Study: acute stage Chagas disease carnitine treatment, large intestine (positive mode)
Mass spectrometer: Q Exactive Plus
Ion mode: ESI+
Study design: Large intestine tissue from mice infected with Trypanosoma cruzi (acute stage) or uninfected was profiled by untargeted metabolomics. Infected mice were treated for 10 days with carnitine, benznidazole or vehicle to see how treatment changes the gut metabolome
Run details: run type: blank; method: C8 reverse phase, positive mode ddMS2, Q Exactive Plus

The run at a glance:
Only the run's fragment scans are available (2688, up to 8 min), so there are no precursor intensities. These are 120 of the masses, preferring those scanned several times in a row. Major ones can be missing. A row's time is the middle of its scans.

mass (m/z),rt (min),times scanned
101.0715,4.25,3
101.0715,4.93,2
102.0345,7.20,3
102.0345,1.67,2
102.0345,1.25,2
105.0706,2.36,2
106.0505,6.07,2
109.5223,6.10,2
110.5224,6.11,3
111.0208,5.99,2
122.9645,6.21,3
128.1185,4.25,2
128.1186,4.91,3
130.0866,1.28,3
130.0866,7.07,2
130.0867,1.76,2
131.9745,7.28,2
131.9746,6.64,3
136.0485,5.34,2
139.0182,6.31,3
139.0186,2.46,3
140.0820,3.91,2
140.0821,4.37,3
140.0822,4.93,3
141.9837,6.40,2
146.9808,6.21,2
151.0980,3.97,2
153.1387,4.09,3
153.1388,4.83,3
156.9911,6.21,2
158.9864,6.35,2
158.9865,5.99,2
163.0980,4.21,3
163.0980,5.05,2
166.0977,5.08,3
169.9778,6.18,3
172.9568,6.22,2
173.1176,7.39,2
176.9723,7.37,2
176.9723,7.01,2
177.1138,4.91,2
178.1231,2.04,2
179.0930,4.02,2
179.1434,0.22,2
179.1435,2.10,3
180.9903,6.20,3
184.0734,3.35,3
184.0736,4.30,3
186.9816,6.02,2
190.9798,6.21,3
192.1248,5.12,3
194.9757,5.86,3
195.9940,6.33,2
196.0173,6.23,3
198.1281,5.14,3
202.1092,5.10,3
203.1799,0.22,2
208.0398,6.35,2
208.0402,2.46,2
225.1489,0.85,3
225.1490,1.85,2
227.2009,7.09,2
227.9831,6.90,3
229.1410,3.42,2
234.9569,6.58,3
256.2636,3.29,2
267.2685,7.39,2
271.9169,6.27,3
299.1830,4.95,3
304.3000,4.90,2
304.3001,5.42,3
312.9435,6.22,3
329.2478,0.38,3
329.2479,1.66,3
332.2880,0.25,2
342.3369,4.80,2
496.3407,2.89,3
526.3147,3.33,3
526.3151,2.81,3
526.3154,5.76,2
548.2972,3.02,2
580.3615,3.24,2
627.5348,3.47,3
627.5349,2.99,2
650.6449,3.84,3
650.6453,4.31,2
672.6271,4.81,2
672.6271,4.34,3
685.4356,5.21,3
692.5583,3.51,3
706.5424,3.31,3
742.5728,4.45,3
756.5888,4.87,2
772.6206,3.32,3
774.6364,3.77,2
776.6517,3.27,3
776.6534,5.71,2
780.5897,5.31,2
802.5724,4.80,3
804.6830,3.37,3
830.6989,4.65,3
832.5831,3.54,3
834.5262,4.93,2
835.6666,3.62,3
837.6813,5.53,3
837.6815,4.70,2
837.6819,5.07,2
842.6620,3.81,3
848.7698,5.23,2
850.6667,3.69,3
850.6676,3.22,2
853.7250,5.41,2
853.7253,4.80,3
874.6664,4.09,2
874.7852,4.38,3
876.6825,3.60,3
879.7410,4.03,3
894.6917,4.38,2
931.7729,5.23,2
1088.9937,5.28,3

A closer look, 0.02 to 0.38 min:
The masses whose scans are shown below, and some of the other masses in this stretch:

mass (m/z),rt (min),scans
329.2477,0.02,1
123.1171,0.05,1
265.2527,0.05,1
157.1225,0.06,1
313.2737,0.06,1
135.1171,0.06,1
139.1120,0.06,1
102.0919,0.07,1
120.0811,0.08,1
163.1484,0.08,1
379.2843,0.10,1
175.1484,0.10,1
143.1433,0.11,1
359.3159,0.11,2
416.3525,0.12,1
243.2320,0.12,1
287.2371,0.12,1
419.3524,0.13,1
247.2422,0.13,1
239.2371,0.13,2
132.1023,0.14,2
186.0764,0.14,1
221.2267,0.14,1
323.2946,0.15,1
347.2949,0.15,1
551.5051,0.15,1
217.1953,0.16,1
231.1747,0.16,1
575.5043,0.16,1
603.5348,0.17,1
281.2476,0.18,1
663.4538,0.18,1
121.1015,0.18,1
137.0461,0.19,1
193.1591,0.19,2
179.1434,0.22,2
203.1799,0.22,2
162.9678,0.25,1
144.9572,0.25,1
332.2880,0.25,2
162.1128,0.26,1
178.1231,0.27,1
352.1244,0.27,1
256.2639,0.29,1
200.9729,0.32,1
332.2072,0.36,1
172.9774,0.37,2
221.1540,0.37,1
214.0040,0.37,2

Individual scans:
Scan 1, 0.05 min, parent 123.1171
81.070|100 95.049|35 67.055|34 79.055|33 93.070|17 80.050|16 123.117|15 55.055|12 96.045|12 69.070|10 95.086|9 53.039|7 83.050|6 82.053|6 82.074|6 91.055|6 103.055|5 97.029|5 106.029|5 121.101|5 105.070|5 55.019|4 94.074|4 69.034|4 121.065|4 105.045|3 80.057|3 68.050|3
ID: Ion formula C9H15+; adduct and structure open.
Peak formulas, by exact mass:
  53.039 C4H5+ (loss of C5H10)
  55.055 C4H7+ (loss of C5H8)
  67.055 C5H7+ (loss of C4H8)
  69.070 C5H9+ (loss of C4H6)
  79.055 C6H7+ (loss of C3H8)
  81.070 C6H9+ (loss of C3H6)
  93.070 C7H9+ (loss of C2H6)
  95.086 C7H11+ (loss of C2H4)
  123.117 precursor

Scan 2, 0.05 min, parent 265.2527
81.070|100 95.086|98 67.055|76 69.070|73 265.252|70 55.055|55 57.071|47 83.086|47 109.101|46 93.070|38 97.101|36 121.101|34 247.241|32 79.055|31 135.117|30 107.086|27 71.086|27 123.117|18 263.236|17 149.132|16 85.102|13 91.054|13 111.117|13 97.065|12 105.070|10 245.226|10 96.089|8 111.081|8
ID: Ion formula C18H33O+; adduct and structure open. Class: Fatty Acyls.
Peak formulas, by exact mass:
  55.055 C4H7+
  57.071 C4H9+
  67.055 C5H7+
  69.070 C5H9+
  71.086 C5H11+
  79.055 C6H7+
  81.070 C6H9+
  83.086 C6H11+
  85.102 C6H13+
  91.054 C7H7+
  93.070 C7H9+
  95.086 C7H11+
  97.065 C6H9O+
  97.101 C7H13+
  105.070 C8H9+
  107.086 C8H11+
  109.101 C8H13+
  111.081 C7H11O+
  111.117 C8H15+
  121.101 C9H13+
  123.117 C9H15+
  135.117 C10H15+
  149.132 C11H17+
  265.252 precursor

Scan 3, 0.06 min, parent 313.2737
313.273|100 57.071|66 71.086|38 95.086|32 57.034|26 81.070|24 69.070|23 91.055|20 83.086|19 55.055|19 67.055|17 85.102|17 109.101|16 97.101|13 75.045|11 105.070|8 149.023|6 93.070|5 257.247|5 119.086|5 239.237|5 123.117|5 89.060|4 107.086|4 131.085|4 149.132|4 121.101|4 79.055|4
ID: Ion formula C19H37O3+; adduct and structure open. Class: Glycerolipids.
Peak formulas, by exact mass:
  55.055 C4H7+
  57.034 C3H5O+
  57.071 C4H9+
  67.055 C5H7+
  69.070 C5H9+
  71.086 C5H11+
  75.045 C3H7O2+
  79.055 C6H7+
  81.070 C6H9+
  83.086 C6H11+
  85.102 C6H13+
  91.055 C7H7+
  93.070 C7H9+
  95.086 C7H11+
  97.101 C7H13+
  105.070 C8H9+
  107.086 C8H11+
  109.101 C8H13+
  119.086 C9H11+
  121.101 C9H13+
  123.117 C9H15+
  131.085 C10H11+
  149.132 C11H17+
  313.273 precursor

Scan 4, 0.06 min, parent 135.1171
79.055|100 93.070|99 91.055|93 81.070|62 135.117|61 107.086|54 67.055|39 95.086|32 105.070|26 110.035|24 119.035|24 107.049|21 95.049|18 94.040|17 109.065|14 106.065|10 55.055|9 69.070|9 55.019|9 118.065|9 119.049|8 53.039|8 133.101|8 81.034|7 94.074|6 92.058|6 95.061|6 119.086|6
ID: Ion formula C10H15+; adduct and structure open.
Peak formulas, by exact mass:
  53.039 C4H5+ (loss of C6H10)
  55.055 C4H7+ (loss of C6H8)
  67.055 C5H7+ (loss of C5H8)
  69.070 C5H9+ (loss of C5H6)
  79.055 C6H7+ (loss of C4H8)
  81.070 C6H9+ (loss of C4H6)
  91.055 C7H7+ (loss of C3H8)
  93.070 C7H9+ (loss of C3H6)
  95.086 C7H11+ (loss of C3H4)
  105.070 C8H9+ (loss of C2H6)
  107.086 C8H11+ (loss of C2H4)
  119.086 C9H11+ (loss of CH4)
  135.117 precursor

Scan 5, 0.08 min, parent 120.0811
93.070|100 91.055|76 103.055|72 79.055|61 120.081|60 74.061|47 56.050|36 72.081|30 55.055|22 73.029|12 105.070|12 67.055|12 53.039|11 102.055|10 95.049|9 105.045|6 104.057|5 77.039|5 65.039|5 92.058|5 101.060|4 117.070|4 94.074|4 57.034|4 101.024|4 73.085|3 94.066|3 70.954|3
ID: Ion formula C8H10N+; adduct and structure open.
Peak formulas, by exact mass:
  53.039 C4H5+ (loss of C4H5N)
  55.055 C4H7+ (loss of C4H3N)
  56.050 C3H6N+ (loss of C5H4)
  65.039 C5H5+ (loss of C3H5N)
  67.055 C5H7+ (loss of C3H3N)
  77.039 C6H5+ (loss of C2H5N)
  79.055 C6H7+ (loss of C2H3N)
  91.055 C7H7+ (loss of CH3N)
  93.070 C7H9+ (loss of HCN)
  103.055 C8H7+ (loss of NH3)
  120.081 precursor

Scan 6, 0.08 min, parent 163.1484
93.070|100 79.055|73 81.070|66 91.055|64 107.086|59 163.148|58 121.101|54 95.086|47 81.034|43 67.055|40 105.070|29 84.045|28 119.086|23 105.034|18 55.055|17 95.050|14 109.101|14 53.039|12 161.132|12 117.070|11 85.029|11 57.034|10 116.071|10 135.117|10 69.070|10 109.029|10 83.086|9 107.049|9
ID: Ion formula C12H19+; adduct and structure open.
Peak formulas, by exact mass:
  53.039 C4H5+
  55.055 C4H7+
  67.055 C5H7+ (loss of C7H12)
  69.070 C5H9+ (loss of C7H10)
  79.055 C6H7+ (loss of C6H12)
  81.070 C6H9+ (loss of C6H10)
  83.086 C6H11+ (loss of C6H8)
  91.055 C7H7+ (loss of C5H12)
  93.070 C7H9+ (loss of C5H10)
  95.086 C7H11+ (loss of C5H8)
  105.070 C8H9+ (loss of C4H10)
  107.086 C8H11+ (loss of C4H8)
  109.101 C8H13+ (loss of C4H6)
  119.086 C9H11+ (loss of C3H8)
  121.101 C9H13+ (loss of C3H6)
  135.117 C10H15+ (loss of C2H4)
  163.148 precursor

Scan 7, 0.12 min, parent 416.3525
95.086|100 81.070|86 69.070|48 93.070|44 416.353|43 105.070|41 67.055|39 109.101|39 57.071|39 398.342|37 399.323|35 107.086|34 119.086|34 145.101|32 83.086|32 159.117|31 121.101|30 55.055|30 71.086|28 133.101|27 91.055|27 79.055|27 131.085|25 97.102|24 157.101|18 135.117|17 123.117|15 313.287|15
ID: Ion formula C27H46NO2+; adduct and structure open.
Peak formulas, by exact mass:
  55.055 C4H7+
  57.071 C4H9+
  67.055 C5H7+
  69.070 C5H9+
  71.086 C5H11+
  79.055 C6H7+
  81.070 C6H9+
  83.086 C6H11+
  91.055 C7H7+
  93.070 C7H9+
  95.086 C7H11+
  97.102 C7H13+
  105.070 C8H9+
  107.086 C8H11+
  109.101 C8H13+
  119.086 C9H11+
  121.101 C9H13+
  123.117 C9H15+
  131.085 C10H11+
  133.101 C10H13+
  135.117 C10H15+
  145.101 C11H13+
  157.101 C12H13+
  159.117 C12H15+
  398.342 C27H44NO+ (loss of H2O)
  416.353 precursor

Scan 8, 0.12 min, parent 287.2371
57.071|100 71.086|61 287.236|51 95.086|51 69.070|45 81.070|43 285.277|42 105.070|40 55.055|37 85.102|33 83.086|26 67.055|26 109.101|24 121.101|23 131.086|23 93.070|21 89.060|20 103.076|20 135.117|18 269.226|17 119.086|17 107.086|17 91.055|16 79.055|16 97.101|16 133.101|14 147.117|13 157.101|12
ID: Ion formula C20H31O+; adduct and structure open. May be an in-source fragment.
Peak formulas, by exact mass:
  55.055 C4H7+
  57.071 C4H9+
  67.055 C5H7+
  69.070 C5H9+
  71.086 C5H11+
  79.055 C6H7+
  81.070 C6H9+
  83.086 C6H11+
  85.102 C6H13+
  91.055 C7H7+
  93.070 C7H9+
  95.086 C7H11+
  97.101 C7H13+
  105.070 C8H9+
  107.086 C8H11+
  109.101 C8H13+
  119.086 C9H11+
  121.101 C9H13+
  131.086 C10H11+
  133.101 C10H13+
  135.117 C10H15+
  147.117 C11H15+
  157.101 C12H13+
  287.236 precursor

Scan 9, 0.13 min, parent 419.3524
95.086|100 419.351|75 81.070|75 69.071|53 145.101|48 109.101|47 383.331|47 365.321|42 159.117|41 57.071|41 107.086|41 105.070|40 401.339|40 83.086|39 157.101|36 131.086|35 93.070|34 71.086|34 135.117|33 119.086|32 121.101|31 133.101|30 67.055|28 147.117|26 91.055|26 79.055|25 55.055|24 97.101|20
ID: Ion C27H47O3+, likely [M+H]+ of C27H46O3; structure open. Class: Steroids and steroid derivatives.
Ranked candidates for C27H46O3 [M+H]+:
  7alpha,25-dihydroxycholesterol, CC(CCCC(C)(C)O)C1CCC2C3C(O)C=C4CC(O)CCC4(C)C3CCC12C, p=0.12
  cholestan-6-oxo-3,5-diol (LMST01010126), CC(C)CCCC(C)C1CCC2C3CC(=O)C4(O)CC(O)CCC4(C)C3CCC12C, p=0.11
  CC(C)CCCC(C)C1CCC2C3C=CC4(OO)CC(O)CCC4(C)C3CCC12C, p=0.05
  cholest-5-ene-3beta,7alpha,26-triol, CC(CO)CCCC(C)C1CCC2C3C(O)C=C4CC(O)CCC4(C)C3CCC12C, p=0.05
  CC(C)CCCC(C)C1CCC2C3C(O)C=C4CC(O)C(O)CC4(C)C3CCC12C, p=0.05
  none of these, p=0.62
Peak formulas, by exact mass:
  55.055 C4H7+
  57.071 C4H9+
  67.055 C5H7+
  69.071 C5H9+
  71.086 C5H11+
  79.055 C6H7+
  81.070 C6H9+
  83.086 C6H11+
  91.055 C7H7+
  93.070 C7H9+
  95.086 C7H11+
  97.101 C7H13+
  105.070 C8H9+
  107.086 C8H11+
  109.101 C8H13+
  119.086 C9H11+
  121.101 C9H13+
  131.086 C10H11+
  133.101 C10H13+
  135.117 C10H15+
  145.101 C11H13+
  147.117 C11H15+
  157.101 C12H13+
  159.117 C12H15+
  365.321 C27H41+ (loss of 3 H2O)
  383.331 C27H43O+ (loss of 2 H2O)
  419.351 precursor

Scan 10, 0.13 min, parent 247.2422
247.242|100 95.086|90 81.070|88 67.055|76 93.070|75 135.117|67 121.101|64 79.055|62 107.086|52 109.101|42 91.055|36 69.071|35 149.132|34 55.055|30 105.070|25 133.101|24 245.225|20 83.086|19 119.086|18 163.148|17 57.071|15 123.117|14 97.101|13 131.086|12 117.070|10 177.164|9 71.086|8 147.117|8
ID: Ion formula C18H31+; adduct and structure open.
Peak formulas, by exact mass:
  55.055 C4H7+
  57.071 C4H9+
  67.055 C5H7+
  69.071 C5H9+
  71.086 C5H11+
  79.055 C6H7+
  81.070 C6H9+
  83.086 C6H11+
  91.055 C7H7+
  93.070 C7H9+
  95.086 C7H11+
  97.101 C7H13+
  105.070 C8H9+
  107.086 C8H11+
  109.101 C8H13+
  119.086 C9H11+
  121.101 C9H13+
  123.117 C9H15+
  133.101 C10H13+
  135.117 C10H15+
  147.117 C11H15+
  149.132 C11H17+ (loss of C7H14)
  177.164 C13H21+ (loss of C5H10)
  247.242 precursor

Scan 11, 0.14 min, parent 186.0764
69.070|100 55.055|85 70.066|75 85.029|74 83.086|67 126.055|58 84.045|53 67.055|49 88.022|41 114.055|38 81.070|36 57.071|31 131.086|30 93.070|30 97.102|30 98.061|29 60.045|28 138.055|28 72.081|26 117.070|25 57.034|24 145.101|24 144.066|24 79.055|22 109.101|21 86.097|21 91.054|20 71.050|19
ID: Ion formula C8H12NO4+; adduct and structure open.
Peak formulas, by exact mass:
  55.055 C4H7+
  57.034 C3H5O+
  57.071 C4H9+
  60.045 C2H6NO+
  67.055 C5H7+
  69.070 C5H9+
  70.066 C4H8N+
  71.050 C4H7O+
  72.081 C4H10N+
  79.055 C6H7+
  81.070 C6H9+
  83.086 C6H11+
  84.045 C4H6NO+
  85.029 C4H5O2+
  86.097 C5H12N+ (loss of C3O4)
  91.054 C7H7+ (loss of CH5NO4)
  93.070 C7H9+ (loss of CH3NO4)
  98.061 C5H8NO+ (loss of C3H4O3)
  114.055 C5H8NO2+ (loss of C3H4O2)
  126.055 C6H8NO2+ (loss of C2H4O2)
  138.055 C7H8NO2+ (loss of CH4O2)
  144.066 C6H10NO3+ (loss of C2H2O)

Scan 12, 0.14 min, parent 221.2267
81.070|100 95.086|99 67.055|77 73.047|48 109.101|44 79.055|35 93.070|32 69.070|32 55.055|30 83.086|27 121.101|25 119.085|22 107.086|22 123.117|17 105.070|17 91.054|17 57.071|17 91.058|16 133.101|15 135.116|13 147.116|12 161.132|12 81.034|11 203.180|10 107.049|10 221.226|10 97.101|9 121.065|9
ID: Ion formula C16H29+; adduct and structure open.
Peak formulas, by exact mass:
  55.055 C4H7+
  57.071 C4H9+
  67.055 C5H7+
  69.070 C5H9+
  79.055 C6H7+
  81.070 C6H9+
  83.086 C6H11+
  93.070 C7H9+
  95.086 C7H11+
  97.101 C7H13+
  107.086 C8H11+
  109.101 C8H13+
  121.101 C9H13+
  123.117 C9H15+ (loss of C7H14)
  135.116 C10H15+ (loss of C6H14)
  221.226 precursor

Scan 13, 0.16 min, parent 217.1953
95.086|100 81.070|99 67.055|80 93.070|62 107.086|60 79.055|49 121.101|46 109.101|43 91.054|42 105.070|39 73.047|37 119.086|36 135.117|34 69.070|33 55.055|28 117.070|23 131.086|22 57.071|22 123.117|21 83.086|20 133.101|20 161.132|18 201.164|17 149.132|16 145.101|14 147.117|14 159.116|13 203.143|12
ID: Ion formula C16H25+; adduct and structure open.
Peak formulas, by exact mass:
  55.055 C4H7+
  57.071 C4H9+
  67.055 C5H7+
  69.070 C5H9+
  79.055 C6H7+
  81.070 C6H9+
  83.086 C6H11+
  91.054 C7H7+
  93.070 C7H9+
  95.086 C7H11+
  105.070 C8H9+
  107.086 C8H11+
  109.101 C8H13+
  117.070 C9H9+
  119.086 C9H11+ (loss of C7H14)
  121.101 C9H13+ (loss of C7H12)
  123.117 C9H15+ (loss of C7H10)
  131.086 C10H11+ (loss of C6H14)
  133.101 C10H13+ (loss of C6H12)
  135.117 C10H15+ (loss of C6H10)
  145.101 C11H13+ (loss of C5H12)
  147.117 C11H15+ (loss of C5H10)
  149.132 C11H17+ (loss of C5H8)
  159.116 C12H15+ (loss of C4H10)
  161.132 C12H17+ (loss of C4H8)
  201.164 C15H21+ (loss of CH4)

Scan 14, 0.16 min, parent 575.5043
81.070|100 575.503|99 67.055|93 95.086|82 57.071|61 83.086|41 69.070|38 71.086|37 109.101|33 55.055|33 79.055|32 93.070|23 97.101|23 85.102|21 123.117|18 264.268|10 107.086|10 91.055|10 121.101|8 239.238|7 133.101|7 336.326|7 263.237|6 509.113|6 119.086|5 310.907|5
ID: Ion C37H67O4+, likely [M+H-H2O]+ of C37H68O5; structure open. Class: Glycerolipids.
Peak formulas, by exact mass:
  55.055 C4H7+
  57.071 C4H9+
  67.055 C5H7+
  69.070 C5H9+
  71.086 C5H11+
  79.055 C6H7+
  81.070 C6H9+
  83.086 C6H11+
  85.102 C6H13+
  91.055 C7H7+
  93.070 C7H9+
  95.086 C7H11+
  97.101 C7H13+
  107.086 C8H11+
  109.101 C8H13+
  119.086 C9H11+
  121.101 C9H13+
  123.117 C9H15+
  133.101 C10H13+
  239.238 C16H31O+
  575.503 precursor

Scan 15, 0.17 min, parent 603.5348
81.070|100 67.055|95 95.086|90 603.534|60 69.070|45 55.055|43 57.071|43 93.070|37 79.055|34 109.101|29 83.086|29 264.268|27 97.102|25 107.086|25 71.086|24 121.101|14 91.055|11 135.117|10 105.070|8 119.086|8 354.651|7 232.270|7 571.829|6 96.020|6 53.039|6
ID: Ion C39H71O4+, likely [M+H-H2O]+ of C39H72O5; structure open. Class: Glycerolipids.
Peak formulas, by exact mass:
  53.039 C4H5+
  55.055 C4H7+
  57.071 C4H9+
  67.055 C5H7+
  69.070 C5H9+
  71.086 C5H11+
  79.055 C6H7+
  81.070 C6H9+
  83.086 C6H11+
  91.055 C7H7+
  93.070 C7H9+
  95.086 C7H11+
  97.102 C7H13+
  105.070 C8H9+
  107.086 C8H11+
  109.101 C8H13+
  119.086 C9H11+
  121.101 C9H13+
  135.117 C10H15+
  603.534 precursor

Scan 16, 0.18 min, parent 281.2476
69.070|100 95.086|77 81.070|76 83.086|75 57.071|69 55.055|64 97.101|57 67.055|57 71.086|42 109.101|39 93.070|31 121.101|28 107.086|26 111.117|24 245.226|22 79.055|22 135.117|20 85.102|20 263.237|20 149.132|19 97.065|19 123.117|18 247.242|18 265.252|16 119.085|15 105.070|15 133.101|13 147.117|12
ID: Ion formula C18H33O2+; adduct and structure open. Class: Fatty Acyls.
Peak formulas, by exact mass:
  55.055 C4H7+
  57.071 C4H9+
  67.055 C5H7+
  69.070 C5H9+
  71.086 C5H11+
  79.055 C6H7+
  81.070 C6H9+
  83.086 C6H11+
  85.102 C6H13+
  93.070 C7H9+
  95.086 C7H11+
  97.065 C6H9O+
  97.101 C7H13+
  105.070 C8H9+
  107.086 C8H11+
  109.101 C8H13+
  111.117 C8H15+
  119.085 C9H11+
  121.101 C9H13+
  123.117 C9H15+
  133.101 C10H13+
  135.117 C10H15+
  147.117 C11H15+
  149.132 C11H17+
  263.237 C18H31O+ (loss of H2O)

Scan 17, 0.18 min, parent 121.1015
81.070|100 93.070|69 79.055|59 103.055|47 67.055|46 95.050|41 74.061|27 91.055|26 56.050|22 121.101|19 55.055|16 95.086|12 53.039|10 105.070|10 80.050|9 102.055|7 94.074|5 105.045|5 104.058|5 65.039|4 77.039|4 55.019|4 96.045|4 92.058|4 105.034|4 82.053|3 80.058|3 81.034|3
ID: Ion formula C9H13+; adduct and structure open.
Peak formulas, by exact mass:
  53.039 C4H5+ (loss of C5H8)
  55.055 C4H7+ (loss of C5H6)
  65.039 C5H5+ (loss of C4H8)
  67.055 C5H7+ (loss of C4H6)
  77.039 C6H5+ (loss of C3H8)
  79.055 C6H7+ (loss of C3H6)
  81.070 C6H9+ (loss of C3H4)
  91.055 C7H7+ (loss of C2H6)
  93.070 C7H9+ (loss of C2H4)
  95.086 C7H11+ (loss of C2H2)
  105.070 C8H9+ (loss of CH4)
  121.101 precursor

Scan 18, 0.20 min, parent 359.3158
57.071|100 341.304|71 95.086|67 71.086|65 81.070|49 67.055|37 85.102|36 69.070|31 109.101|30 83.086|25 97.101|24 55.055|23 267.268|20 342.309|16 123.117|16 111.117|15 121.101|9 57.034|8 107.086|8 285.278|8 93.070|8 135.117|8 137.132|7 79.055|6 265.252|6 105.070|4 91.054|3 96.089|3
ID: Ion C21H43O4+, likely [M+H]+ of C21H42O4; structure open. Class: Glycerolipids.
Peak formulas, by exact mass:
  55.055 C4H7+
  57.034 C3H5O+
  57.071 C4H9+
  67.055 C5H7+
  69.070 C5H9+
  71.086 C5H11+
  79.055 C6H7+
  81.070 C6H9+
  83.086 C6H11+
  85.102 C6H13+
  93.070 C7H9+
  95.086 C7H11+
  97.101 C7H13+
  105.070 C8H9+
  107.086 C8H11+
  109.101 C8H13+
  111.117 C8H15+
  121.101 C9H13+
  123.117 C9H15+
  135.117 C10H15+
  137.132 C10H17+

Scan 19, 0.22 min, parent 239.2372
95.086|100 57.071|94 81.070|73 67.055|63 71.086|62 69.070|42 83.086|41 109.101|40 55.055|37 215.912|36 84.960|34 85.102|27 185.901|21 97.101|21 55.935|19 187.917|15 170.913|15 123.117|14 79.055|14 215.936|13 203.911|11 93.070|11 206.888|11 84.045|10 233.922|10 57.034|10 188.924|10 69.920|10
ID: Ion formula C16H31O+; adduct and structure open.
Ranked candidates:
  hexadec-1-yn-3-ol, C#CC(O)CCCCCCCCCCCCC as [M+H]+, p=0.08
  Palmitic acid, CCCCCCCCCCCCCCCC(=O)O as [M+H-H2O]+, p=0.06
  none of these, p=0.86
Peak formulas, by exact mass:
  55.055 C4H7+
  57.034 C3H5O+
  57.071 C4H9+
  67.055 C5H7+
  69.070 C5H9+
  71.086 C5H11+
  79.055 C6H7+
  81.070 C6H9+
  83.086 C6H11+
  85.102 C6H13+
  93.070 C7H9+
  95.086 C7H11+
  97.101 C7H13+
  109.101 C8H13+
  123.117 C9H15+

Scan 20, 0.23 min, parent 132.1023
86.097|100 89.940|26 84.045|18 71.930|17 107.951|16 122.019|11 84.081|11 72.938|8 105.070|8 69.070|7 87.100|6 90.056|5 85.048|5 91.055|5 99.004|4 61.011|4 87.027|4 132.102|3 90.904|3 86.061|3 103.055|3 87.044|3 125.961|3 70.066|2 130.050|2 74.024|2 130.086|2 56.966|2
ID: Ion C6H14NO2+, likely [M+H]+ of C6H13NO2; structure open. Class: Carboxylic acids and derivatives.
Ranked candidates for C6H13NO2 [M+H]+:
  Leucine, CC(C)CC(N)C(=O)O, p=0.19
  Isoleucine, CCC(C)C(N)C(=O)O, p=0.13
  none of these, p=0.68
Peak formulas, by exact mass:
  69.070 C5H9+ (loss of CH5NO2)
  84.045 C4H6NO+
  84.081 C5H10N+ (loss of CH4O2)
  86.097 C5H12N+ (loss of CH2O2)
  90.056 C3H8NO2+ (loss of C3H6)
  132.102 precursor

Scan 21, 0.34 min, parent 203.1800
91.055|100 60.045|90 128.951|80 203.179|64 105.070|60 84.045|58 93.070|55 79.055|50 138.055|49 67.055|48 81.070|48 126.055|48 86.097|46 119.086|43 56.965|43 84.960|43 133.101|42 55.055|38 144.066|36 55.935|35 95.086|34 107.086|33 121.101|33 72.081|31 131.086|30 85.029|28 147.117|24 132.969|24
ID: Neutral losses: C4H8 to 147.117. Fragments with one fitting formula: 133.101 C10H13+, 131.086 C10H11+, 121.101 C9H13+, 119.086 C9H11+, 107.086 C8H11+, 105.070 C8H9+, 95.086 C7H11+, 93.070 C7H9+, 91.055 C7H7+, 81.070 C6H9+, 79.055 C6H7+, 67.055 C5H7+, 55.055 C4H7+. Often a marker: 91.055 (benzyl or tropylium); isomers are possible.

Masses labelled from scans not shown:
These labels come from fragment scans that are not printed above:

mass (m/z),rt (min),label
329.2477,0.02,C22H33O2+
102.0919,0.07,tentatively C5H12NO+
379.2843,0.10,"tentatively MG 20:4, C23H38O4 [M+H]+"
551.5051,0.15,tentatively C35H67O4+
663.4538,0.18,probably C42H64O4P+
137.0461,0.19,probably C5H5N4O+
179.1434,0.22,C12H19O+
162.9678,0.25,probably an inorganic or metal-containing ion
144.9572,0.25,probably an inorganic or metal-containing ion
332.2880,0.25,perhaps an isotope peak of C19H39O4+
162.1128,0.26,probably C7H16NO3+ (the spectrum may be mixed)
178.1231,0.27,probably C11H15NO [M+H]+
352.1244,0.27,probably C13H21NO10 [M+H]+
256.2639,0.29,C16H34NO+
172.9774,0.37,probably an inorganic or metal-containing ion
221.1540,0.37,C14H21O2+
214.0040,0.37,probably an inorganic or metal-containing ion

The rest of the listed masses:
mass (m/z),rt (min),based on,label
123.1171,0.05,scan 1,C9H15+
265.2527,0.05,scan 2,C18H33O+
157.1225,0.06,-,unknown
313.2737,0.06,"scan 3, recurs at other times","C19H37O3+ (perhaps background, or a peak's tail)"
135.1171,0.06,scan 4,C10H15+
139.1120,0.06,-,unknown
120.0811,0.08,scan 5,C8H10N+
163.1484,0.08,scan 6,C12H19+
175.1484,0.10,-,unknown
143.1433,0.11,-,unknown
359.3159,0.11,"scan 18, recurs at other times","probably C21H42O4 [M+H]+ (perhaps background, or a peak's tail)"
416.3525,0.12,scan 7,C27H46NO2+
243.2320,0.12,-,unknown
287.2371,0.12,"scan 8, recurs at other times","C20H31O+ (perhaps background, or a peak's tail)"
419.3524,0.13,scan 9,probably C27H46O3 [M+H]+
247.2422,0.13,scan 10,C18H31+
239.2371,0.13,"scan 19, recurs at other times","C16H31O+ (perhaps background, or a peak's tail)"
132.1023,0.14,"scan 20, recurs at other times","probably C6H13NO2 [M+H]+ (perhaps background, or a peak's tail)"
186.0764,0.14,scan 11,C8H12NO4+
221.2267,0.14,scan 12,C16H29+
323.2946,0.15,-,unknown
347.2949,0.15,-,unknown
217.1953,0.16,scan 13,C16H25+
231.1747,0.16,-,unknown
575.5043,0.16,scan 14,probably C37H68O5 [M+H-H2O]+
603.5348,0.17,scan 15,probably C39H72O5 [M+H-H2O]+
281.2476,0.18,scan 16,C18H33O2+
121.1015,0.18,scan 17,C9H13+
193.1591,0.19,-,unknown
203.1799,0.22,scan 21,unknown
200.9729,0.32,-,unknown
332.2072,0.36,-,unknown